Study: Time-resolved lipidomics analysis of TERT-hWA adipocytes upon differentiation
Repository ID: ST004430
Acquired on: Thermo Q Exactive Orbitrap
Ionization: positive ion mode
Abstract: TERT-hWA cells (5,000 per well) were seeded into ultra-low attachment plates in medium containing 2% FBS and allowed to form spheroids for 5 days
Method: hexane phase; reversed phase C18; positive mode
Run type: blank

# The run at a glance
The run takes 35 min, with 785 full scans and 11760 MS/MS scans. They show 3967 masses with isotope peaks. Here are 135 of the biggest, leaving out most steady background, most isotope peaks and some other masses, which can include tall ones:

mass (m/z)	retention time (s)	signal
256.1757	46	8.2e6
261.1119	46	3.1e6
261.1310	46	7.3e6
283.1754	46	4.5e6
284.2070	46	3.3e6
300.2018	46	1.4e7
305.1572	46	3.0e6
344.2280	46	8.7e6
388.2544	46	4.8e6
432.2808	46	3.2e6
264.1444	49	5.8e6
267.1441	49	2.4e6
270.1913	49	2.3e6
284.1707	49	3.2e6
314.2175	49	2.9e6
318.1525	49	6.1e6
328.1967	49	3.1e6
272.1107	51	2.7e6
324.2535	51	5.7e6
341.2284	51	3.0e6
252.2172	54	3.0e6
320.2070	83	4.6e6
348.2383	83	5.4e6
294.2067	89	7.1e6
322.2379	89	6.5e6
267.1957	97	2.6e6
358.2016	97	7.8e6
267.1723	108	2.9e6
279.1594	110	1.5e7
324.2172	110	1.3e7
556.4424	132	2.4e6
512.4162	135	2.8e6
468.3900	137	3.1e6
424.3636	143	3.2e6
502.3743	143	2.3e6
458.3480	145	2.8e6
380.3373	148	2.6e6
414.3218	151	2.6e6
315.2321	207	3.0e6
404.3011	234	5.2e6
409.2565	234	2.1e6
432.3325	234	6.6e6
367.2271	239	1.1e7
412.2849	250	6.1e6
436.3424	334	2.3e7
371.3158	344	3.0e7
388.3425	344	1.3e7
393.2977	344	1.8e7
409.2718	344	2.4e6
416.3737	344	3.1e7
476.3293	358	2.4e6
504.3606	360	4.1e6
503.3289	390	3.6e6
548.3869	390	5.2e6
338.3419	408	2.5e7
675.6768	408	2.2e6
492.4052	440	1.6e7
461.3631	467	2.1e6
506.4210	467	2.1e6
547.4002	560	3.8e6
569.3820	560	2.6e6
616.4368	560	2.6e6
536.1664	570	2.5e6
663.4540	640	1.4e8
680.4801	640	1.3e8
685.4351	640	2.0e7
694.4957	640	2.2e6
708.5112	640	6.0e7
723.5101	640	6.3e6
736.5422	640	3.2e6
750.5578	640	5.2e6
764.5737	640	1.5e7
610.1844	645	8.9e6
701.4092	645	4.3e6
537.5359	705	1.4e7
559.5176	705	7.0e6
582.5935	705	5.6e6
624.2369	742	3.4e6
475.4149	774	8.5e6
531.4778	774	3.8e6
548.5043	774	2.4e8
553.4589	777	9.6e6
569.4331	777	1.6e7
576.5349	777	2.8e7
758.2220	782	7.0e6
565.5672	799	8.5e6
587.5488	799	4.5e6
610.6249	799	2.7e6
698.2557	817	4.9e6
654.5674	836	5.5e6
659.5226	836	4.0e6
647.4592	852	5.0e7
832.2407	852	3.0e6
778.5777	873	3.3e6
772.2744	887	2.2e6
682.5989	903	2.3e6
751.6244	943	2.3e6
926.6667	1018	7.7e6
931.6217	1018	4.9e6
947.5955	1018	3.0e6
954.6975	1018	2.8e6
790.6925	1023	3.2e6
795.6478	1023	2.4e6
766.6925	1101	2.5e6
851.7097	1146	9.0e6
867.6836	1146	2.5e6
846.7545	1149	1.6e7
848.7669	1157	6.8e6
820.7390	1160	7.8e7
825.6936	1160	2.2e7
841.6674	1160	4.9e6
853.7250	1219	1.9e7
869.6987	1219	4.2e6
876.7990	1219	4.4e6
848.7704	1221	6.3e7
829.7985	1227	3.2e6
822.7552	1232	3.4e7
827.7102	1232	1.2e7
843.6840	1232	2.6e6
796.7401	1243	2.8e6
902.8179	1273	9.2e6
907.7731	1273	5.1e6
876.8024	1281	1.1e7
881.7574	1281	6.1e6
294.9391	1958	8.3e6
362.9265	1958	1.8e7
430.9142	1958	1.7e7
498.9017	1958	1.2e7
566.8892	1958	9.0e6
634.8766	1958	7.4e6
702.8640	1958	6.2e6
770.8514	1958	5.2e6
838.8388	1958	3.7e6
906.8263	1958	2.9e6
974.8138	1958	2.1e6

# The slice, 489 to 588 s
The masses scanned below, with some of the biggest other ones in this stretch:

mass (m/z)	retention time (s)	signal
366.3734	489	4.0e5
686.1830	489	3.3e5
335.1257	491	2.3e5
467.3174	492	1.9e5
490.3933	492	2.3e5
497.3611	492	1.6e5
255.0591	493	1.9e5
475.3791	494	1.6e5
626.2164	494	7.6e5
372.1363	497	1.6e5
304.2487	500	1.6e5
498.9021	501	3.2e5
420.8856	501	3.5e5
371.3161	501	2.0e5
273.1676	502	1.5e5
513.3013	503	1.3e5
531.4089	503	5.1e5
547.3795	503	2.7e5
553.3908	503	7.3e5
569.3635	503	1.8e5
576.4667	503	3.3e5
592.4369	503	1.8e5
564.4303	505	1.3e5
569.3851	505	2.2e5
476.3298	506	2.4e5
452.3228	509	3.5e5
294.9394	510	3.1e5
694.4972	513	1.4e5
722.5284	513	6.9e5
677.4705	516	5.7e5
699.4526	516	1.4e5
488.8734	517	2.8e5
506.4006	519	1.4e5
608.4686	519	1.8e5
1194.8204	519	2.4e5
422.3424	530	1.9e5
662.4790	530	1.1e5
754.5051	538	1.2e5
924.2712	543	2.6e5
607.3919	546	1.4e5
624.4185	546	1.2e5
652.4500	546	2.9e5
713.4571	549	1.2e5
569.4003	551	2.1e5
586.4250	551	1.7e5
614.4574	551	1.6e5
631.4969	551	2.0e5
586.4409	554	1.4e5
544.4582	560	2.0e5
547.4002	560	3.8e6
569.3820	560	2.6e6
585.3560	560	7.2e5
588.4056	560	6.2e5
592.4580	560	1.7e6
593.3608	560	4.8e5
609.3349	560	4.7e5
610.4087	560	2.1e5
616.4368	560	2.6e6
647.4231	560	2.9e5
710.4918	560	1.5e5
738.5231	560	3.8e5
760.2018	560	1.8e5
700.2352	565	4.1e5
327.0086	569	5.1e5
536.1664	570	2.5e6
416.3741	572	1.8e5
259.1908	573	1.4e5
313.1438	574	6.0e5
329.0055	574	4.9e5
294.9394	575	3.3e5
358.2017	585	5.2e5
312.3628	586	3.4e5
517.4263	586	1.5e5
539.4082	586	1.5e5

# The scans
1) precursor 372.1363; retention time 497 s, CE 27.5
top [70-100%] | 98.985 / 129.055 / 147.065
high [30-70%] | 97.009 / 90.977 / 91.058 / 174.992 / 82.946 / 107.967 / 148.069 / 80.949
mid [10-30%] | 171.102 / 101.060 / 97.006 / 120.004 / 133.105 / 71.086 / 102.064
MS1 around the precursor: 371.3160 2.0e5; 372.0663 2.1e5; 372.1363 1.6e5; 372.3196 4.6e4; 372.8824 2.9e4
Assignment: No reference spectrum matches. No formula scored well. Low-mass fragments fit 171.102 C9H15O3+, 147.065 C6H11O4+, 129.055 C6H9O3+, 101.060 C5H9O2+. The spectrum may be mixed.

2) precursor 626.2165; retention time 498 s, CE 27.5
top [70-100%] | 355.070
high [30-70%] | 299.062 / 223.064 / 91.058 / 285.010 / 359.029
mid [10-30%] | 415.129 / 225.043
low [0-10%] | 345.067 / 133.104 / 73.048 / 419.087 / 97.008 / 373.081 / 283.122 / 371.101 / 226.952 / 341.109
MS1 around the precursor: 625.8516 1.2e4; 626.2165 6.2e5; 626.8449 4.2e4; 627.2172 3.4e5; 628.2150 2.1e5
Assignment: Reads as siloxane background ion.

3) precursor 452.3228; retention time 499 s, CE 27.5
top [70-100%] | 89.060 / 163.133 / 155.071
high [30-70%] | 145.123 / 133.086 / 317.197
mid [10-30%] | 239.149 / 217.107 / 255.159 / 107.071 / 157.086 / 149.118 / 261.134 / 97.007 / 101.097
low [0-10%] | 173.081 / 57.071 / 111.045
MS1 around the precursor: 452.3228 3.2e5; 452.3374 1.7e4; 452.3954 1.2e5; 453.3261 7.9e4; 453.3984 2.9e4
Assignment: [M+NH4]+ of C22H42O8, probably Bis[2-(2-butoxyethoxy)ethyl] hexandioate, CCCCOCCOCCOC(=O)CCCCC(=O)OCCOCCOCCCC.
Ranked candidates for C22H42O8 [M+NH4]+: Bis[2-(2-butoxyethoxy)ethyl] hexandioate, CCCCOCCOCCOC(=O)CCCCC(=O)OCCOCCOCCCC: 0.72; other: 0.28
Annotated peaks: 57.071 = C4H9+; 89.060 = C4H9O2+; 101.097 = C6H13O+; 107.071 = C4H11O3+; 111.045 = C6H7O2+; 133.086 = C6H13O3+; 145.123 = C8H17O2+; 149.118 = C7H17O3+; 155.071 = C8H11O3+; 157.086 = C8H13O3+; 163.133 = C8H19O3+; 173.081 = C8H13O4+; 217.107 = C10H17O5+; 239.149 = C10H23O6+

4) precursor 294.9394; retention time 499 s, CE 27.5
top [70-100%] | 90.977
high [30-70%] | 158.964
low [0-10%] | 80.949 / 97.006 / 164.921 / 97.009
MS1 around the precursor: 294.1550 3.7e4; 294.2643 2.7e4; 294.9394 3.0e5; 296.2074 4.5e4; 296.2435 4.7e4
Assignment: Reads as salt cluster ion.

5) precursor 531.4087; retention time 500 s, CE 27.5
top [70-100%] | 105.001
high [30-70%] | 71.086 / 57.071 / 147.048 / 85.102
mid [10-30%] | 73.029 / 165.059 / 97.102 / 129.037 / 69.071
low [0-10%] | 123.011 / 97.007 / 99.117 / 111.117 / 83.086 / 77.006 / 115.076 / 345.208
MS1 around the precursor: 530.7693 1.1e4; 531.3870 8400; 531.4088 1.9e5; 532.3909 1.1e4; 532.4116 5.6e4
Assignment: [M+H]+ of C30H58O5S; probably CCCCCCCCCCCCOC(=O)CCSCCC(=O)OCCCCCCC(O)CCCCC or a near isomer. Class: Carboxylic acids and derivatives.
Annotated peaks: 57.071 = C4H9+; 69.071 = C5H9+; 71.086 = C5H11+; 73.029 = C3H5O2+; 77.006 = C2H5OS+; 83.086 = C6H11+; 85.102 = C6H13+; 97.102 = C7H13+; 99.117 = C7H15+; 105.001 = C3H5O2S+; 111.117 = C8H15+; 123.011 = C3H7O3S+; 129.037 = C6H9OS+; 147.048 = C6H11O2S+; 165.059 = C6H13O3S+

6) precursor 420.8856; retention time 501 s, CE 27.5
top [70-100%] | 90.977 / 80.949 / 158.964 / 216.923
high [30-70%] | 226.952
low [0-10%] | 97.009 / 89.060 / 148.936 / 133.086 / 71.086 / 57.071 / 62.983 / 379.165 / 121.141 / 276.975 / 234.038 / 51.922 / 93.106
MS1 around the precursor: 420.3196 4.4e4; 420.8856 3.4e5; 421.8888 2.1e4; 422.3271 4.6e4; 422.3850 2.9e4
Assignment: Reads as inorganic or metal-containing ion.

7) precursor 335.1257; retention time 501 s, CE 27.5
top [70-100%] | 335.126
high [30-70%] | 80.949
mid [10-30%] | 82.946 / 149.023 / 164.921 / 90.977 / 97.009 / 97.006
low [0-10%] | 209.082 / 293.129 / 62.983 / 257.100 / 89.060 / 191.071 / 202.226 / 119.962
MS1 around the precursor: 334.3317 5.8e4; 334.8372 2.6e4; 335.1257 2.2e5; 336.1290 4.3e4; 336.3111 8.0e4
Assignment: Ion formula C19H20NaO4+; adduct and structure open. This ion alone may not settle the call.

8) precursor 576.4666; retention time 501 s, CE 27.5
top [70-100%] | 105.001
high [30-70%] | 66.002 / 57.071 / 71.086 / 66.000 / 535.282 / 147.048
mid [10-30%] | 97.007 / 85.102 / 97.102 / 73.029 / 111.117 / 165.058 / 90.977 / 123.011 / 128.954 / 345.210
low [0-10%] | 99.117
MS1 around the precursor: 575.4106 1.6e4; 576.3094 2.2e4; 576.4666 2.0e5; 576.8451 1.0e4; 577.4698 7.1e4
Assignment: C32H66NO5S+; most likely C32H62O5S as [M+NH4]+. No structure assigned. Class: Carboxylic acids and derivatives. This scan alone may not settle the call.
Ranked candidates for C32H62O5S [M+NH4]+: CCCCCCCCCCCCCCOC(=O)CCS(=O)CCC(=O)OCCCCCCCCCCCC (in silico): 0.16; other: 0.84
Annotated peaks: 57.071 = C4H9+; 71.086 = C5H11+; 73.029 = C3H5O2+; 85.102 = C6H13+; 97.102 = C7H13+; 99.117 = C7H15+; 105.001 = C3H5O2S+; 111.117 = C8H15+; 123.011 = C3H7O3S+; 147.048 = C6H11O2S+; 165.058 = C6H13O3S+

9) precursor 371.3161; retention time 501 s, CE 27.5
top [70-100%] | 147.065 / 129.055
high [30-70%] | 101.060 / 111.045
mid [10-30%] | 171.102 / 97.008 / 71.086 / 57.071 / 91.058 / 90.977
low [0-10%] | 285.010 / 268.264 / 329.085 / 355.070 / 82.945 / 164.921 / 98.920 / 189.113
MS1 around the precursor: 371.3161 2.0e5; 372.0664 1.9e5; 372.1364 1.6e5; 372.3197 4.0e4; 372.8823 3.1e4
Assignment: [M+H]+ of C22H42O4, probably Di(2-ethylhexyl) adipate, CCCCC(CC)COC(=O)CCCCC(=O)OCC(CC)CCCC. Class: Fatty Acyls.
Ranked candidates for C22H42O4 [M+H]+: Di(2-ethylhexyl) adipate, CCCCC(CC)COC(=O)CCCCC(=O)OCC(CC)CCCC: 0.86; other: 0.14
Annotated peaks: 57.071 = C4H9+; 71.086 = C5H11+; 101.060 = C5H9O2+; 111.045 = C6H7O2+; 129.055 = C6H9O3+; 147.065 = C6H11O4+; 171.102 = C9H15O3+; 189.113 = C9H17O4+

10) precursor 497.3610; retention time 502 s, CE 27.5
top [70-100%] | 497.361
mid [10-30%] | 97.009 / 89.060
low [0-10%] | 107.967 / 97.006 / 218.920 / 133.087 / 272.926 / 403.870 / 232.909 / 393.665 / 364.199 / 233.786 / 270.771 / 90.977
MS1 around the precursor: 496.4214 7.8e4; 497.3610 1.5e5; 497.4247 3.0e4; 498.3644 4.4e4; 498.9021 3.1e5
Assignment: Ion formula C30H50NaO4+; adduct and structure open. This ion alone may not settle the call.

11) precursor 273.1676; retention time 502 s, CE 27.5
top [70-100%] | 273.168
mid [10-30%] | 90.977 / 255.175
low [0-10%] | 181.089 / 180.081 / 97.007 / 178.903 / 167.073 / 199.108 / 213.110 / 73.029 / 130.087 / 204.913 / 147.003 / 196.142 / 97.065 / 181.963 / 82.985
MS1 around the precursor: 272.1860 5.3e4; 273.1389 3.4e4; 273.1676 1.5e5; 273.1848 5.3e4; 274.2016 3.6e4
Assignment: Ion formula C12H26NaO5+; adduct and structure open. This ion alone may not settle the call. The spectrum may be mixed.

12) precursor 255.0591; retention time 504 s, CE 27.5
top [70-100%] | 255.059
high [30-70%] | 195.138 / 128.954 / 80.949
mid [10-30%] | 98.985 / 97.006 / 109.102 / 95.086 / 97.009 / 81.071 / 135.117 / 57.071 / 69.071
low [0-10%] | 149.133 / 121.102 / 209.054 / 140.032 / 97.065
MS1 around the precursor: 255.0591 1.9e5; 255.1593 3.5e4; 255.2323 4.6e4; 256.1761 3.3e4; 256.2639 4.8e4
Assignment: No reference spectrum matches. No formula scored well. Losses from the precursor: CH2O2 to 209.054.

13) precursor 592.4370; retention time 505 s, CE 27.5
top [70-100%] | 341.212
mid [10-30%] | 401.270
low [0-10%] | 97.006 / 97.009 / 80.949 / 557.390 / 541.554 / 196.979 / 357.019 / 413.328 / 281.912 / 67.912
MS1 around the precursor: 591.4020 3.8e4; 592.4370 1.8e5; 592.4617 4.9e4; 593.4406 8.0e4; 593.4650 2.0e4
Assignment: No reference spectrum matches. No formula scored well.

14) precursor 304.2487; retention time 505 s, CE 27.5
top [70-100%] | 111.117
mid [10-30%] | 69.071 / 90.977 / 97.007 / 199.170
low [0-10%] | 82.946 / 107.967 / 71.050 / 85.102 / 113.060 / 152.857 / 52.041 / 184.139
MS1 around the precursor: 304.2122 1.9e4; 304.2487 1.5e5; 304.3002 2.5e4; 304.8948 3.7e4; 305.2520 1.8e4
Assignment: [M+NH4]+ of C16H30O4, probably 2,2,4-Trimethyl-1,3-pentadienol diisobutyrate, CC(C)C(=O)OCC(C)(C)C(OC(=O)C(C)C)C(C)C. Class: Carboxylic acids and derivatives.
Ranked candidates for C16H30O4 [M+NH4]+: 2,2,4-Trimethyl-1,3-pentadienol diisobutyrate, CC(C)C(=O)OCC(C)(C)C(OC(=O)C(C)C)C(C)C: 0.86; (3-butanoyloxy-2,2,4-trimethylpentyl) butanoate, CCCC(=O)OCC(C)(C)C(OC(=O)CCC)C(C)C: 0.04; other: 0.10
Annotated peaks: 69.071 = C5H9+; 71.050 = C4H7O+; 85.102 = C6H13+; 111.117 = C8H15+; 113.060 = C6H9O2+; 199.170 = C12H23O2+

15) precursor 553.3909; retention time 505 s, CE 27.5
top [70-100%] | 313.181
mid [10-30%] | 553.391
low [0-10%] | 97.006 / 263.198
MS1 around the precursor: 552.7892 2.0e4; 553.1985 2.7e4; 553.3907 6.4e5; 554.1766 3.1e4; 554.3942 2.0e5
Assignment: Comes out with scan 5, and the two masses fit one molecule, C30H58O5S, as [M+H]+ there and [M+Na]+ here. [M+Na]+ of C30H58O5S; probably CCCCCCCCCCCCOC(=O)CCSCCC(=O)OCCCCCCC(O)CCCCC or a near isomer. Class: Carboxylic acids and derivatives. This ion alone may not settle the call.
Annotated peaks: 313.181 = C15H30NaO3S+; 553.391 = C30H58NaO5S+ precursor

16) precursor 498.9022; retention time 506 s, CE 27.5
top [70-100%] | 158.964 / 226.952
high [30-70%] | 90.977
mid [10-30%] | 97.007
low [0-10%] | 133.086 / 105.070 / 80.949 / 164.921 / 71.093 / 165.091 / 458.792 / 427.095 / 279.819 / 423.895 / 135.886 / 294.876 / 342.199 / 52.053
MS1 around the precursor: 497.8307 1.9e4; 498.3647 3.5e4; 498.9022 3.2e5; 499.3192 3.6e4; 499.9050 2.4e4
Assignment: Reads as salt cluster ion.

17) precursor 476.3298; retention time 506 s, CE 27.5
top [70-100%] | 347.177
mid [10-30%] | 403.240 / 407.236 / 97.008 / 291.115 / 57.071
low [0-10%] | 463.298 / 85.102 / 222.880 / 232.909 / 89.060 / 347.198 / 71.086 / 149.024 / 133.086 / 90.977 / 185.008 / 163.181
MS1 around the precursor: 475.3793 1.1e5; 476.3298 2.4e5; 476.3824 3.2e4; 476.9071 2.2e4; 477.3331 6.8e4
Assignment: Tentatively bis(2,4-ditert-butylphenyl) hydrogen phosphite, CC(C)(C)c1ccc(OP(O)Oc2ccc(C(C)(C)C)cc2C(C)(C)C)c(C(C)(C)C)c1 (C28H43O3P, [M+NH4]+). Class: Benzene and substituted derivatives.
Ranked candidates for C28H43O3P [M+NH4]+: bis(2,4-ditert-butylphenyl) hydrogen phosphite, CC(C)(C)c1ccc(OP(O)Oc2ccc(C(C)(C)C)cc2C(C)(C)C)c(C(C)(C)C)c1: 0.53; other: 0.47
Annotated peaks: 57.071 = C4H9+; 71.086 = C5H11+; 85.102 = C6H13+; 291.115 = C16H20O3P+; 347.177 = C20H28O3P+; 403.240 = C24H36O3P+

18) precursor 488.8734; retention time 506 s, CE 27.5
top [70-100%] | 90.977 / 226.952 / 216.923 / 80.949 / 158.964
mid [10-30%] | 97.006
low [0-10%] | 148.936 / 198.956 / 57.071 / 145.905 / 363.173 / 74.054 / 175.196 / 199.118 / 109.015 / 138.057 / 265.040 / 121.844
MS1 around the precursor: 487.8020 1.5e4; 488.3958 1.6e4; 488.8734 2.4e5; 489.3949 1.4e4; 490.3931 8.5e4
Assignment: Reads as inorganic or metal-containing ion.

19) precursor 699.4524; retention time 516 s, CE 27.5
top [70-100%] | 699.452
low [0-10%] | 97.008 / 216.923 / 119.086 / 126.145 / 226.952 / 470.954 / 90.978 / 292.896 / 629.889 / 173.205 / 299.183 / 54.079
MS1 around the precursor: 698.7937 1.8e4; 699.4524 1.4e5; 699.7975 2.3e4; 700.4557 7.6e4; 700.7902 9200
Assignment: Tentative composition C43H65NaO4P+. This ion alone may not settle the call.

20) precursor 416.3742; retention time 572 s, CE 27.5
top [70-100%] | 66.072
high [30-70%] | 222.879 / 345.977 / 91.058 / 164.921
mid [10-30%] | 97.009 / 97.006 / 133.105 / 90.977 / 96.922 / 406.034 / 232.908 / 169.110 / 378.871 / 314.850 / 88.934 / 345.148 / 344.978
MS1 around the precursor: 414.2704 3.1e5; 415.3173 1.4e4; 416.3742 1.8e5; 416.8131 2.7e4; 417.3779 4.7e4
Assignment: Tentative composition C24H50NO4+. This scan alone may not settle the call. Some main peaks are unassigned, so the spectrum may be mixed.

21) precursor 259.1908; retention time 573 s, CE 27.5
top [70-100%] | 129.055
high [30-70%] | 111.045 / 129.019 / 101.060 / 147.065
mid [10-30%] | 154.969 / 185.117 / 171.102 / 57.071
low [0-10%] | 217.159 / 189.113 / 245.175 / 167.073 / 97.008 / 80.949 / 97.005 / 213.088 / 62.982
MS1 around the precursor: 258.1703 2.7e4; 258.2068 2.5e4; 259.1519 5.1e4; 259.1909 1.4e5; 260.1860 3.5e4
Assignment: C14H27O4+; most likely C14H26O4 as [M+H]+. No structure assigned. Class: Fatty Acyls.
Annotated peaks: 57.071 = C4H9+; 101.060 = C5H9O2+; 111.045 = C6H7O2+; 129.055 = C6H9O3+; 147.065 = C6H11O4+; 171.102 = C9H15O3+; 185.117 = C10H17O3+; 189.113 = C9H17O4+; 245.175 = C13H25O4+

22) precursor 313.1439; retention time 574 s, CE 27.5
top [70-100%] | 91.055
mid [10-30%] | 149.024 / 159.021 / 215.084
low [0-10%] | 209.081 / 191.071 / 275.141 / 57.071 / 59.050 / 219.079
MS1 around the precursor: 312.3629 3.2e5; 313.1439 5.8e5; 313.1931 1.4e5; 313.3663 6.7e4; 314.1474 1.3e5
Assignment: [M+H]+ of C19H20O4; probably Benzyl butyl phthalate, CCCCOC(=O)c1ccccc1C(=O)OCc1ccccc1 or a near isomer. Class: Benzene and substituted derivatives.
Annotated peaks: 91.055 = C7H7+; 149.024 = C8H5O3+; 191.071 = C11H11O3+; 209.081 = C11H13O4+

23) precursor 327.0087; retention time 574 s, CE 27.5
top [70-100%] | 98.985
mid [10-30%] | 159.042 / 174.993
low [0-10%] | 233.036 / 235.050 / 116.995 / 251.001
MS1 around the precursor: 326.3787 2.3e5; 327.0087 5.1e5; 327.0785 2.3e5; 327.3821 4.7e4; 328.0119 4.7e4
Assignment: Tentative composition C9H19Cl3O4P+.

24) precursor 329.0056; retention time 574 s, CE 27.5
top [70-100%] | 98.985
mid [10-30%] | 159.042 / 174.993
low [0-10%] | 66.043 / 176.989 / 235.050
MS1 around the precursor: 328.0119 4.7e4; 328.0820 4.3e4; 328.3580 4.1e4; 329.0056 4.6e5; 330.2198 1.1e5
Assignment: Tentative composition C9H19Cl3O4P+. The selected precursor is its M+2 isotope peak.

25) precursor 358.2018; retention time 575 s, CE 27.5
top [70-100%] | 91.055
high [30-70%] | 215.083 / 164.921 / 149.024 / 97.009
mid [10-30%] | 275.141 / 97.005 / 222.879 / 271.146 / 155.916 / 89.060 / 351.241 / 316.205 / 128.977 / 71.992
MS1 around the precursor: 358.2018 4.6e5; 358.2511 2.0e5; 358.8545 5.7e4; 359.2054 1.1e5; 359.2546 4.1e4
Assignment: Tentative composition C21H28NO4+. This spectrum alone may not be enough to confirm it. Some main peaks are unassigned, so the spectrum may be mixed.

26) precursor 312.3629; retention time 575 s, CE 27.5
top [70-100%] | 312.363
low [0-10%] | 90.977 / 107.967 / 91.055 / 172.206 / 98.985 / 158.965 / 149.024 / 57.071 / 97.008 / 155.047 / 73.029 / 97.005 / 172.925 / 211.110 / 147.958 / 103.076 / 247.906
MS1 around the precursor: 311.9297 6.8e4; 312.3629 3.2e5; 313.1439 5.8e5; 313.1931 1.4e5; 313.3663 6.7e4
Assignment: Tentative composition C21H46N+. This spectrum alone may not be enough to confirm it.

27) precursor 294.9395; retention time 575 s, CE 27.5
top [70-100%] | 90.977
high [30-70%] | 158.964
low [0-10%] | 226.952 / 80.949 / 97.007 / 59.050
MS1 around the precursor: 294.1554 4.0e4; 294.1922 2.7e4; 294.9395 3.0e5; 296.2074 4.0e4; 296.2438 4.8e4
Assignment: Reads as salt cluster ion.

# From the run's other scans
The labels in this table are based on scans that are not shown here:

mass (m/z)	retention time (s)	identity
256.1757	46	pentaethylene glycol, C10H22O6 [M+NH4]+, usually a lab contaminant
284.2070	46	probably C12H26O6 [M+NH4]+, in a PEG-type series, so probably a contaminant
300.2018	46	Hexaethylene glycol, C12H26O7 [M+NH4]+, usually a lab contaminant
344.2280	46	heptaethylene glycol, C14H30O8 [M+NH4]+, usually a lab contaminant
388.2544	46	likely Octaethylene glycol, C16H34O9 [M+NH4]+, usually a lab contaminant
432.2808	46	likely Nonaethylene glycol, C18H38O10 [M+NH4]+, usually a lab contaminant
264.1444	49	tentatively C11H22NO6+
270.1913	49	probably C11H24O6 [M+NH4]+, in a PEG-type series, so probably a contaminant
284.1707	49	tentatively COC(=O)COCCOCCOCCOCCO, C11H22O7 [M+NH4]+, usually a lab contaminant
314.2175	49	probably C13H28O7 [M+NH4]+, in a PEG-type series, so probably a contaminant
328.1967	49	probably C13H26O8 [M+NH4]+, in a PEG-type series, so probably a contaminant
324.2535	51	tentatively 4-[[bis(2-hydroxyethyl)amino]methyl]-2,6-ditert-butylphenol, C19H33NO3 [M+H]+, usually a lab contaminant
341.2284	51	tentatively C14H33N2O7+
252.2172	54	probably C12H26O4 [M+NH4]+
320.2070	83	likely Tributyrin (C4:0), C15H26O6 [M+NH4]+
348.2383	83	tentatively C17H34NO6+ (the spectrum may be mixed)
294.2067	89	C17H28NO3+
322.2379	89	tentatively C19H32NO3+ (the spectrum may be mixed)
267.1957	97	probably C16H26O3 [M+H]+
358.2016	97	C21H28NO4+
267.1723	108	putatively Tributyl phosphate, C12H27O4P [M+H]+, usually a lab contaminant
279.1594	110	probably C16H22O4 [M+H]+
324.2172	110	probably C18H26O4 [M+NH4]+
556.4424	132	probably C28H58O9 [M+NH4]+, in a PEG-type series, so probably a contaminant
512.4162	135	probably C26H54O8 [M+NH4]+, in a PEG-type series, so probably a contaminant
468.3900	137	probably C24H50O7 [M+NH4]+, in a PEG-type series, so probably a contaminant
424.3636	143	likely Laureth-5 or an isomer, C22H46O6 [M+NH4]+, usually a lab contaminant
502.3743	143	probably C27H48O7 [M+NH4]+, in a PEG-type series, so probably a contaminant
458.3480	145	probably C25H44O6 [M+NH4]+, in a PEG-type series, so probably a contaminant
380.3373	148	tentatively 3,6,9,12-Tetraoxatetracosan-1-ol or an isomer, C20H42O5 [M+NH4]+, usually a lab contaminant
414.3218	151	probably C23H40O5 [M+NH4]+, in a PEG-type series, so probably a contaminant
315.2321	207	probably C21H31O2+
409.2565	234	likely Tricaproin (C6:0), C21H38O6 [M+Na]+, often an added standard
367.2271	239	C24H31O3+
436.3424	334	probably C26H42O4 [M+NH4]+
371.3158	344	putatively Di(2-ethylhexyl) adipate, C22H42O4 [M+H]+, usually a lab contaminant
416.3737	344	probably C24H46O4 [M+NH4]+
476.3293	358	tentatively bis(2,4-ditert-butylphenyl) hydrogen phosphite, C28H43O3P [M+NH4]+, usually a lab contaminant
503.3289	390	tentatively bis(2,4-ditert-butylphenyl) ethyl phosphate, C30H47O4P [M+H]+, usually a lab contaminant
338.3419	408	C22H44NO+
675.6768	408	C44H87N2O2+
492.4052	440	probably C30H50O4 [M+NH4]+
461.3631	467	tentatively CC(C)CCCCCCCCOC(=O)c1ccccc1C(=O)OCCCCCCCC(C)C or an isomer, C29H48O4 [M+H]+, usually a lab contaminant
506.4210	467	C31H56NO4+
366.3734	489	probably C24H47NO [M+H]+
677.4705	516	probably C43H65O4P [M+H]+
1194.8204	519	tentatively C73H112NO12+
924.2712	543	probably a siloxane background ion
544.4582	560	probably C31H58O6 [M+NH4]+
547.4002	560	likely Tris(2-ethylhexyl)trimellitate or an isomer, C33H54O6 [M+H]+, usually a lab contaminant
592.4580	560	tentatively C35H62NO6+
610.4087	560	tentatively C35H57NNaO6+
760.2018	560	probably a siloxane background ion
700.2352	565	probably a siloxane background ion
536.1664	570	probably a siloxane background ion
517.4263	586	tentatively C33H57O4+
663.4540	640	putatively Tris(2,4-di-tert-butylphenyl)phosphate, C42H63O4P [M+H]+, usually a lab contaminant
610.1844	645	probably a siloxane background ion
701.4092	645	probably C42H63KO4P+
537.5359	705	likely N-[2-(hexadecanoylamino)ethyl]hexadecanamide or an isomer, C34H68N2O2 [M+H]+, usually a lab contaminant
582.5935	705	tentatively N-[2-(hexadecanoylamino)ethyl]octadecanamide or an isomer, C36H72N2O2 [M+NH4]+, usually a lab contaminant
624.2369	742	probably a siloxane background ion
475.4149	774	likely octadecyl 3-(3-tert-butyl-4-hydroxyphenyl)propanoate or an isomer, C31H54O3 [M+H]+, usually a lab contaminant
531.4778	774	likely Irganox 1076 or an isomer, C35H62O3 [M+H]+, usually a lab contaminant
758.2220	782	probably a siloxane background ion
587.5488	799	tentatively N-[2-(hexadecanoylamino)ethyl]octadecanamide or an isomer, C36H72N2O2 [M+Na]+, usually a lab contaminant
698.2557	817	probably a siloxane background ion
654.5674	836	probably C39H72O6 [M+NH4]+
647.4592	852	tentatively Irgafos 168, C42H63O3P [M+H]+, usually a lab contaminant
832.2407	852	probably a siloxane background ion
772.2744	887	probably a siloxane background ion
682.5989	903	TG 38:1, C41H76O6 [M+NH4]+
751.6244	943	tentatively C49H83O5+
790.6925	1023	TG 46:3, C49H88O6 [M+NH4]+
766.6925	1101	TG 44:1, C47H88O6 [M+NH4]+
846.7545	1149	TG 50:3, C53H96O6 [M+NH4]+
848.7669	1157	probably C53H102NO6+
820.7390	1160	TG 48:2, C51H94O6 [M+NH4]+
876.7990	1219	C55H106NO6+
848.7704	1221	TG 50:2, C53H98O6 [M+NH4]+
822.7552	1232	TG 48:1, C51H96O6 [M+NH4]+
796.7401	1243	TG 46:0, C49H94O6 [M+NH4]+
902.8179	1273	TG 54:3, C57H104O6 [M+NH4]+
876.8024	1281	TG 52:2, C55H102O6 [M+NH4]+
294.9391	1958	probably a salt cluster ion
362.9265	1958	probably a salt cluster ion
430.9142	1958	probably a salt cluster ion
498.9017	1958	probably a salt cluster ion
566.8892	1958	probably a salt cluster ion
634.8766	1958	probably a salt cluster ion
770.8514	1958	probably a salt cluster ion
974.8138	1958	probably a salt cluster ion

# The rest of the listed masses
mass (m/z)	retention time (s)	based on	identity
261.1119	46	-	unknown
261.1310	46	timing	probably [M+Na]+ of the molecule that gives 256.1757 (pentaethylene glycol), usually a lab contaminant
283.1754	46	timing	probably [M+H]+ of the molecule that gives 300.2018 (Hexaethylene glycol), usually a lab contaminant
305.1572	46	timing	probably [M+Na]+ of the molecule that gives 300.2018 (Hexaethylene glycol), usually a lab contaminant
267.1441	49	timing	probably [M+H]+ of the molecule that gives 284.1707 (tentatively COC(=O)COCCOCCOCCOCCO), usually a lab contaminant
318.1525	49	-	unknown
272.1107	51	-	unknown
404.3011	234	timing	probably [M+NH4]+ of the molecule that gives 409.2565 (likely Tricaproin (C6:0)), often an added standard
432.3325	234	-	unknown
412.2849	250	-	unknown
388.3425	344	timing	probably [M+NH4]+ of the molecule that gives 371.3158 (putatively Di(2-ethylhexyl) adipate), usually a lab contaminant
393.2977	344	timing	probably [M+Na]+ of the molecule that gives 371.3158 (putatively Di(2-ethylhexyl) adipate), usually a lab contaminant
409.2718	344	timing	probably [M+K]+ of the molecule that gives 371.3158 (putatively Di(2-ethylhexyl) adipate), usually a lab contaminant
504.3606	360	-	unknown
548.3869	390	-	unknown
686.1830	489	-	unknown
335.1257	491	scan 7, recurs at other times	probably C19H20NaO4+ (perhaps background, or a peak's tail)
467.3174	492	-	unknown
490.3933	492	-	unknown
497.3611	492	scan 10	probably C30H50NaO4+
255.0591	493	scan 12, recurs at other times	unknown (perhaps background, or a peak's tail)
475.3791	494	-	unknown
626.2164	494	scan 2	probably a siloxane background ion
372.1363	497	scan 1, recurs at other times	unknown (perhaps background, or a peak's tail)
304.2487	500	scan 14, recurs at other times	likely 2,2,4-Trimethyl-1,3-pentadienol diisobutyrate, C16H30O4 [M+NH4]+, usually a lab contaminant (perhaps background, or a peak's tail)
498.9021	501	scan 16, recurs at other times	probably a salt cluster ion (perhaps background, or a peak's tail)
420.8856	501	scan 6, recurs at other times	probably an inorganic or metal-containing ion (perhaps background, or a peak's tail)
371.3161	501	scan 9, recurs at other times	likely Di(2-ethylhexyl) adipate, C22H42O4 [M+H]+, usually a lab contaminant (perhaps background, or a peak's tail)
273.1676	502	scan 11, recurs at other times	probably C12H26NaO5+ (the spectrum may be mixed) (perhaps background, or a peak's tail)
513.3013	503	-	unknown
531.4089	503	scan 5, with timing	probably [M+H]+ of the molecule that gives 553.3908 (likely CCCCCCCCCCCCOC(=O)CCSCCC(=O)OCCCCCCC(O)CCCCC or an isomer), usually a lab contaminant
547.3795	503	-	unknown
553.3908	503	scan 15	likely CCCCCCCCCCCCOC(=O)CCSCCC(=O)OCCCCCCC(O)CCCCC or an isomer, C30H58O5S [M+Na]+, usually a lab contaminant
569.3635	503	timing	probably [M+K]+ of the molecule that gives 553.3908 (likely CCCCCCCCCCCCOC(=O)CCSCCC(=O)OCCCCCCC(O)CCCCC or an isomer), usually a lab contaminant
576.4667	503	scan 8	probably C32H62O5S [M+NH4]+
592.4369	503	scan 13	unknown
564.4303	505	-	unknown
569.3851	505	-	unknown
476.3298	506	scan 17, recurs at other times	tentatively bis(2,4-ditert-butylphenyl) hydrogen phosphite, C28H43O3P [M+NH4]+, usually a lab contaminant (perhaps background, or a peak's tail)
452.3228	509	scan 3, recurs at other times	likely Bis[2-(2-butoxyethoxy)ethyl] hexandioate, C22H42O8 [M+NH4]+, usually a lab contaminant (perhaps background, or a peak's tail)
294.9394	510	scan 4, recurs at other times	probably a salt cluster ion (perhaps background, or a peak's tail)
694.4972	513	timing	probably [M+NH4]+ of the molecule that gives 677.4705 (C43H65O4P)
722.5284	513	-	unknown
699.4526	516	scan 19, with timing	probably [M+Na]+ of the molecule that gives 677.4705 (C43H65O4P)
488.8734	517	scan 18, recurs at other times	probably an inorganic or metal-containing ion (perhaps background, or a peak's tail)
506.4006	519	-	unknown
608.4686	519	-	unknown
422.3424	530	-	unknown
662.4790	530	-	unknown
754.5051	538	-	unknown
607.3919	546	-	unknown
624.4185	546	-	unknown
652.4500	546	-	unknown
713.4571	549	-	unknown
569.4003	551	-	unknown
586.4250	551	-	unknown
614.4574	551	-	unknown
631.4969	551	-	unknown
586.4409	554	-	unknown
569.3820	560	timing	probably [M+Na]+ of the molecule that gives 547.4002 (likely Tris(2-ethylhexyl)trimellitate or an isomer), usually a lab contaminant
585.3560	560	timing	probably [M+K]+ of the molecule that gives 547.4002 (likely Tris(2-ethylhexyl)trimellitate or an isomer), usually a lab contaminant
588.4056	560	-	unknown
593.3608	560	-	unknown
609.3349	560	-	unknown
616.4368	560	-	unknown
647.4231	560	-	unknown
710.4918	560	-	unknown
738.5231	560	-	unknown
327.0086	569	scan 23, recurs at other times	tentatively C9H19Cl3O4P+ (perhaps background, or a peak's tail)
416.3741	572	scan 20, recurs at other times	tentatively C24H50NO4+ (the spectrum may be mixed) (perhaps background, or a peak's tail)
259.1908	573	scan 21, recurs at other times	probably C14H26O4 [M+H]+ (perhaps background, or a peak's tail)
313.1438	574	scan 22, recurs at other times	likely Benzyl butyl phthalate or an isomer, C19H20O4 [M+H]+, usually a lab contaminant (perhaps background, or a peak's tail)
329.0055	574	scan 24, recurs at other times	perhaps an isotope peak of C9H19Cl3O4P+ (perhaps background, or a peak's tail)
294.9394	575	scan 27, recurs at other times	probably a salt cluster ion (perhaps background, or a peak's tail)
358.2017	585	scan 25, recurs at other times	tentatively C21H28NO4+ (the spectrum may be mixed) (perhaps background, or a peak's tail)
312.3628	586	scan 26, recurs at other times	tentatively C21H46N+ (perhaps background, or a peak's tail)
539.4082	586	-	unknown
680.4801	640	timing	probably [M+NH4]+ of the molecule that gives 663.4540 (putatively Tris(2,4-di-tert-butylphenyl)phosphate), usually a lab contaminant
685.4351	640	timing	probably [M+Na]+ of the molecule that gives 663.4540 (putatively Tris(2,4-di-tert-butylphenyl)phosphate), usually a lab contaminant
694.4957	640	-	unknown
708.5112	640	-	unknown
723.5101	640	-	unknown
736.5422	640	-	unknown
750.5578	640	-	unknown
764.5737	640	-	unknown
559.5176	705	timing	probably [M+Na]+ of the molecule that gives 537.5359 (likely N-[2-(hexadecanoylamino)ethyl]hexadecanamide or an isomer), usually a lab contaminant
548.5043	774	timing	probably [M+NH4]+ of the molecule that gives 531.4778 (likely Irganox 1076 or an isomer), usually a lab contaminant
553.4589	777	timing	probably [M+Na]+ of the molecule that gives 531.4778 (likely Irganox 1076 or an isomer), usually a lab contaminant
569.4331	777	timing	probably [M+K]+ of the molecule that gives 531.4778 (likely Irganox 1076 or an isomer), usually a lab contaminant
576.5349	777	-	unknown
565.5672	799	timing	probably [M+H]+ of the molecule that gives 587.5488 (tentatively N-[2-(hexadecanoylamino)ethyl]octadecanamide or an isomer), usually a lab contaminant
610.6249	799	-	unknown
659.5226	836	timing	probably [M+Na]+ of the molecule that gives 654.5674 (C39H72O6)
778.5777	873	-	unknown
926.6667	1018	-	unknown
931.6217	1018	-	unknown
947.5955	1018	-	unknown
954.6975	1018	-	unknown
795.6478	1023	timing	probably [M+Na]+ of the molecule that gives 790.6925 (TG 46:3)
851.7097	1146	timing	probably [M+Na]+ of the molecule that gives 846.7545 (TG 50:3)
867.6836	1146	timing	probably [M+K]+ of the molecule that gives 846.7545 (TG 50:3)
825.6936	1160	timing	probably [M+Na]+ of the molecule that gives 820.7390 (TG 48:2)
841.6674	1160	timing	probably [M+K]+ of the molecule that gives 820.7390 (TG 48:2)
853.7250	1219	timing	probably [M+Na]+ of the molecule that gives 848.7704 (TG 50:2)
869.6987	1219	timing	probably [M+K]+ of the molecule that gives 848.7704 (TG 50:2)
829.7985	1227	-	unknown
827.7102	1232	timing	probably [M+Na]+ of the molecule that gives 822.7552 (TG 48:1)
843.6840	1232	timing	probably [M+K]+ of the molecule that gives 822.7552 (TG 48:1)
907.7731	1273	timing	probably [M+Na]+ of the molecule that gives 902.8179 (TG 54:3)
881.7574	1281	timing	probably [M+Na]+ of the molecule that gives 876.8024 (TG 52:2)
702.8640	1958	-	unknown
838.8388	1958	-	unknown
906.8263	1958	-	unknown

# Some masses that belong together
- At 46 s, 3 masses probably come from one molecule, Hexaethylene glycol (C12H26O7), usually a lab contaminant: 300.2018 [M+NH4]+, 283.1754 [M+H]+ and 305.1572 [M+Na]+.
- At 46 s, 2 masses probably come from one molecule, pentaethylene glycol (C10H22O6), usually a lab contaminant: 256.1757 [M+NH4]+ and 261.1310 [M+Na]+.
- At 49 s, 2 masses probably come from one molecule, tentatively COC(=O)COCCOCCOCCOCCO (C11H22O7), usually a lab contaminant: 284.1707 [M+NH4]+ and 267.1441 [M+H]+.
- At 234 s, 2 masses probably come from one molecule, likely Tricaproin (C6:0) (C21H38O6), often an added standard: 409.2565 [M+Na]+ and 404.3011 [M+NH4]+.
- At 344 s, 4 masses probably come from one molecule, putatively Di(2-ethylhexyl) adipate (C22H42O4), usually a lab contaminant: 371.3158 [M+H]+, 393.2977 [M+Na]+, 388.3425 [M+NH4]+ and 409.2718 [M+K]+.
- At 503 s, 3 masses probably come from one molecule, likely CCCCCCCCCCCCOC(=O)CCSCCC(=O)OCCCCCCC(O)CCCCC or an isomer (C30H58O5S), usually a lab contaminant: 553.3908 [M+Na]+, 531.4089 [M+H]+ and 569.3635 [M+K]+.
- At 516 s, 3 masses probably come from one molecule, C43H65O4P: 677.4705 [M+H]+, 699.4526 [M+Na]+ and 694.4972 [M+NH4]+.
- At 560 s, 3 masses probably come from one molecule, likely Tris(2-ethylhexyl)trimellitate or an isomer (C33H54O6), usually a lab contaminant: 547.4002 [M+H]+, 569.3820 [M+Na]+ and 585.3560 [M+K]+.
- At 640 s, 3 masses probably come from one molecule, putatively Tris(2,4-di-tert-butylphenyl)phosphate (C42H63O4P), usually a lab contaminant: 663.4540 [M+H]+, 685.4351 [M+Na]+ and 680.4801 [M+NH4]+.
- At 705 s, 2 masses probably come from one molecule, likely N-[2-(hexadecanoylamino)ethyl]hexadecanamide or an isomer (C34H68N2O2), usually a lab contaminant: 537.5359 [M+H]+ and 559.5176 [M+Na]+.
- At 774 s, 4 masses probably come from one molecule, likely Irganox 1076 or an isomer (C35H62O3), usually a lab contaminant: 531.4778 [M+H]+, 553.4589 [M+Na]+, 548.5043 [M+NH4]+ and 569.4331 [M+K]+.
- At 799 s, 2 masses probably come from one molecule, tentatively N-[2-(hexadecanoylamino)ethyl]octadecanamide or an isomer (C36H72N2O2), usually a lab contaminant: 587.5488 [M+Na]+ and 565.5672 [M+H]+.
- At 836 s, 2 masses probably come from one molecule, C39H72O6: 654.5674 [M+NH4]+ and 659.5226 [M+Na]+.
- At 1023 s, 2 masses probably come from one molecule, TG 46:3 (C49H88O6): 790.6925 [M+NH4]+ and 795.6478 [M+Na]+.
- At 1149 s, 3 masses probably come from one molecule, TG 50:3 (C53H96O6): 846.7545 [M+NH4]+, 851.7097 [M+Na]+ and 867.6836 [M+K]+.
- At 1160 s, 3 masses probably come from one molecule, TG 48:2 (C51H94O6): 820.7390 [M+NH4]+, 825.6936 [M+Na]+ and 841.6674 [M+K]+.
- At 1221 s, 3 masses probably come from one molecule, TG 50:2 (C53H98O6): 848.7704 [M+NH4]+, 853.7250 [M+Na]+ and 869.6987 [M+K]+.
- At 1232 s, 3 masses probably come from one molecule, TG 48:1 (C51H96O6): 822.7552 [M+NH4]+, 827.7102 [M+Na]+ and 843.6840 [M+K]+.
- At 1273 s, 2 masses probably come from one molecule, TG 54:3 (C57H104O6): 902.8179 [M+NH4]+ and 907.7731 [M+Na]+.
- At 1281 s, 2 masses probably come from one molecule, TG 52:2 (C55H102O6): 876.8024 [M+NH4]+ and 881.7574 [M+Na]+.